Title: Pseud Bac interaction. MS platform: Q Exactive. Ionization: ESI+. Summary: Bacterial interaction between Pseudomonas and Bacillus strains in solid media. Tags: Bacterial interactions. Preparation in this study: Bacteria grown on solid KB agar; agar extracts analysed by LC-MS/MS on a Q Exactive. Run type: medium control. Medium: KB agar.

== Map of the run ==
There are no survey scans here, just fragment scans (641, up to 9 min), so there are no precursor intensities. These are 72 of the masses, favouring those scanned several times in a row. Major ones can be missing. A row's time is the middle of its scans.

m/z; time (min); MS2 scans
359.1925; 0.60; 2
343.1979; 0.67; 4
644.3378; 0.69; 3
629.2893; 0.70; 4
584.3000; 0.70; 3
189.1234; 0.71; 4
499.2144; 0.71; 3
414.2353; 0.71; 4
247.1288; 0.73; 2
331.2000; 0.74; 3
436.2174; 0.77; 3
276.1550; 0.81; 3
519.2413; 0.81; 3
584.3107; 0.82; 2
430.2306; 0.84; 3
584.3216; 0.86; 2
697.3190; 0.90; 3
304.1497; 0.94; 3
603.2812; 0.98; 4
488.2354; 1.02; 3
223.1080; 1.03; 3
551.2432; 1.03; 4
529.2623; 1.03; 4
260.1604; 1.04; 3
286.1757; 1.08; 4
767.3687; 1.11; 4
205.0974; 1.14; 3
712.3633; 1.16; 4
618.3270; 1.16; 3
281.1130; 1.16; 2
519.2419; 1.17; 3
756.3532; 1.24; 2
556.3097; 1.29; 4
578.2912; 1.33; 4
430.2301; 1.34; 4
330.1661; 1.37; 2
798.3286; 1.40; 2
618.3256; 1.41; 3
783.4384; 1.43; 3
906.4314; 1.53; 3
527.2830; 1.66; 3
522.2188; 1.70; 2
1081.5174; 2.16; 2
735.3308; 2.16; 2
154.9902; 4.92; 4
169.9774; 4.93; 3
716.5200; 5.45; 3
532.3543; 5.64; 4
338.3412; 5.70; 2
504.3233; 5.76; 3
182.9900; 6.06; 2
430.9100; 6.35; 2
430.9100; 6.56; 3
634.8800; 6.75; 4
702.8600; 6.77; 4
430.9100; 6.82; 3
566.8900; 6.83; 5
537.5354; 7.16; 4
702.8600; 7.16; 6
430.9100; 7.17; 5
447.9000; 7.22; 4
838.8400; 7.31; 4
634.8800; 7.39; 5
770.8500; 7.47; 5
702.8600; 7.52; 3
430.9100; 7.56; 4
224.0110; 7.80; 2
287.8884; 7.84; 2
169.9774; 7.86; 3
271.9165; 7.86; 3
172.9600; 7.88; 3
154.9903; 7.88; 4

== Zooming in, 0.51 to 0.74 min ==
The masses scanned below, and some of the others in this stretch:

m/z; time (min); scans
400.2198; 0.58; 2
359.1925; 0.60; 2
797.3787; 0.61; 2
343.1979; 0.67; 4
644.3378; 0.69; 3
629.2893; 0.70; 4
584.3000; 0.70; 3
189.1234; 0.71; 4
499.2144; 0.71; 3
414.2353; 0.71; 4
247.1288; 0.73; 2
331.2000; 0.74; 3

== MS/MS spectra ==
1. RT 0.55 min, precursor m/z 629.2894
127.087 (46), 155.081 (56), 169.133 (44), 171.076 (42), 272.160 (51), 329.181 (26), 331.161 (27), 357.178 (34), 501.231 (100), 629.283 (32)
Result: Ion C25H41N8O11+, likely [M+H]+ of C25H40N8O11; structure open. This scan alone may not settle the call. (p = 0.71).
Chance of each structure for C25H40N8O11 [M+H]+:
CC(C)C(NC(=O)C1CCCN1C(=O)CNC(=O)C(CCC(N)=O)NC(=O)C(CC(=O)O)NC(=O)CN)C(=O)NCC(=O)O (in silico), p=0.11
none of these, p=0.89
Peaks:
m/z 127.087 C6H11N2O+
m/z 155.081 C7H11N2O2+
m/z 169.133 C9H17N2O+
m/z 171.076 C7H11N2O3+
m/z 272.160 C12H22N3O4+
m/z 629.283 C25H41N8O11+ precursor

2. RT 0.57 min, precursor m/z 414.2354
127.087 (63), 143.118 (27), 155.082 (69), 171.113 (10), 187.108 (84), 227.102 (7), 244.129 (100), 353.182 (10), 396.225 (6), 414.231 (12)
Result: [M+H]+ of C18H31N5O6; probably CC(N)C(=O)NC(C(=O)NCC(=O)N1CCCC1C(=O)NC(C)C(=O)O)C(C)C or a near isomer. (p = 0.73). Likely class: Polypeptides.
Peaks:
m/z 127.087 C6H11N2O+
m/z 143.118 C7H15N2O+
m/z 155.082 C7H11N2O2+
m/z 171.113 C8H15N2O2+
m/z 187.108 C8H15N2O3+
m/z 227.102 C10H15N2O4+
m/z 244.129 C10H18N3O4+
m/z 353.182 C16H25N4O5+
m/z 396.225 C18H30N5O5+
m/z 414.231 C18H32N5O6+ precursor

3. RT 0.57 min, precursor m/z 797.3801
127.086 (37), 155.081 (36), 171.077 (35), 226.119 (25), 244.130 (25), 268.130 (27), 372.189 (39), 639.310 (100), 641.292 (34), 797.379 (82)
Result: Ion C33H53N10O13+, likely [M+H]+ of C33H52N10O13; structure open. (p = 0.77).
Peaks:
m/z 127.086 C6H11N2O+
m/z 155.081 C7H11N2O2+
m/z 171.077 C7H11N2O3+
m/z 226.119 C10H16N3O3+
m/z 797.379 C33H53N10O13+ precursor

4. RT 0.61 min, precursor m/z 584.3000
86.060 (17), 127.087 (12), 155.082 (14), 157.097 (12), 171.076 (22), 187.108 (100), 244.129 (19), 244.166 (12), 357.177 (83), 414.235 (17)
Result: By mass alone: 171.076 C7H11N2O3+, 127.087 C6H11N2O+, 86.060 C4H8NO+. Formula: undetermined. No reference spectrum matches.

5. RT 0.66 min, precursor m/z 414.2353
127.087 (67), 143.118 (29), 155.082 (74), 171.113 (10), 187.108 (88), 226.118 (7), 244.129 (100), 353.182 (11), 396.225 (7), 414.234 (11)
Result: [M+H]+ of C18H31N5O6; probably CC(N)C(=O)NC(C(=O)NCC(=O)N1CCCC1C(=O)NC(C)C(=O)O)C(C)C or a near isomer. (p = 0.73).
Peaks:
m/z 127.087 C6H11N2O+
m/z 143.118 C7H15N2O+
m/z 155.082 C7H11N2O2+
m/z 171.113 C8H15N2O2+
m/z 187.108 C8H15N2O3+
m/z 226.118 C10H16N3O3+
m/z 244.129 C10H18N3O4+
m/z 353.182 C16H25N4O5+
m/z 396.225 C18H30N5O5+
m/z 414.234 C18H32N5O6+ precursor

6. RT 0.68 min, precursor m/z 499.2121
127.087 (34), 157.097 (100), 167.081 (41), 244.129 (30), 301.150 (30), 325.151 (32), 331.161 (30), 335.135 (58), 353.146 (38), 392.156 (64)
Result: Ion C20H31N6O9+, likely [M+H]+ of C20H30N6O9; structure open. This scan alone may not settle the call. (p = 0.90).
Chance of each structure for C20H30N6O9 [M+H]+:
CC(NC(=O)CNC(=O)C(CO)NC(=O)C1CCCN1C(=O)CNC(=O)C1CCC(=O)N1)C(=O)O (in silico), p=0.13
none of these, p=0.87
Peaks:
m/z 127.087 C6H11N2O+
m/z 157.097 C7H13N2O2+
m/z 167.081 C8H11N2O2+
m/z 244.129 C10H18N3O4+
m/z 331.161 C13H23N4O6+
m/z 353.146 C15H21N4O6+
m/z 392.156 C17H22N5O6+

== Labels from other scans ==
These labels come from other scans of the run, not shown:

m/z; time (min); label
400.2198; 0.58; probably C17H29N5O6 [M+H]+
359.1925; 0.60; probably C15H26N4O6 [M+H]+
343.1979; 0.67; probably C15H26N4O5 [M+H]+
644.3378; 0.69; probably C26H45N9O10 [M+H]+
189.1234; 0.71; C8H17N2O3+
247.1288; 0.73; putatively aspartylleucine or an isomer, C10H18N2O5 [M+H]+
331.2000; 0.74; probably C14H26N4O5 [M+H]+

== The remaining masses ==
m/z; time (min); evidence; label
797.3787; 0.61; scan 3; probably C33H52N10O13 [M+H]+
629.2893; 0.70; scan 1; probably C25H40N8O11 [M+H]+
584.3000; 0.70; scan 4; not assigned
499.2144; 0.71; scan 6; probably C20H30N6O9 [M+H]+
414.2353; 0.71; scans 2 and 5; likely CC(N)C(=O)NC(C(=O)NCC(=O)N1CCCC1C(=O)NC(C)C(=O)O)C(C)C or an isomer, C18H31N5O6 [M+H]+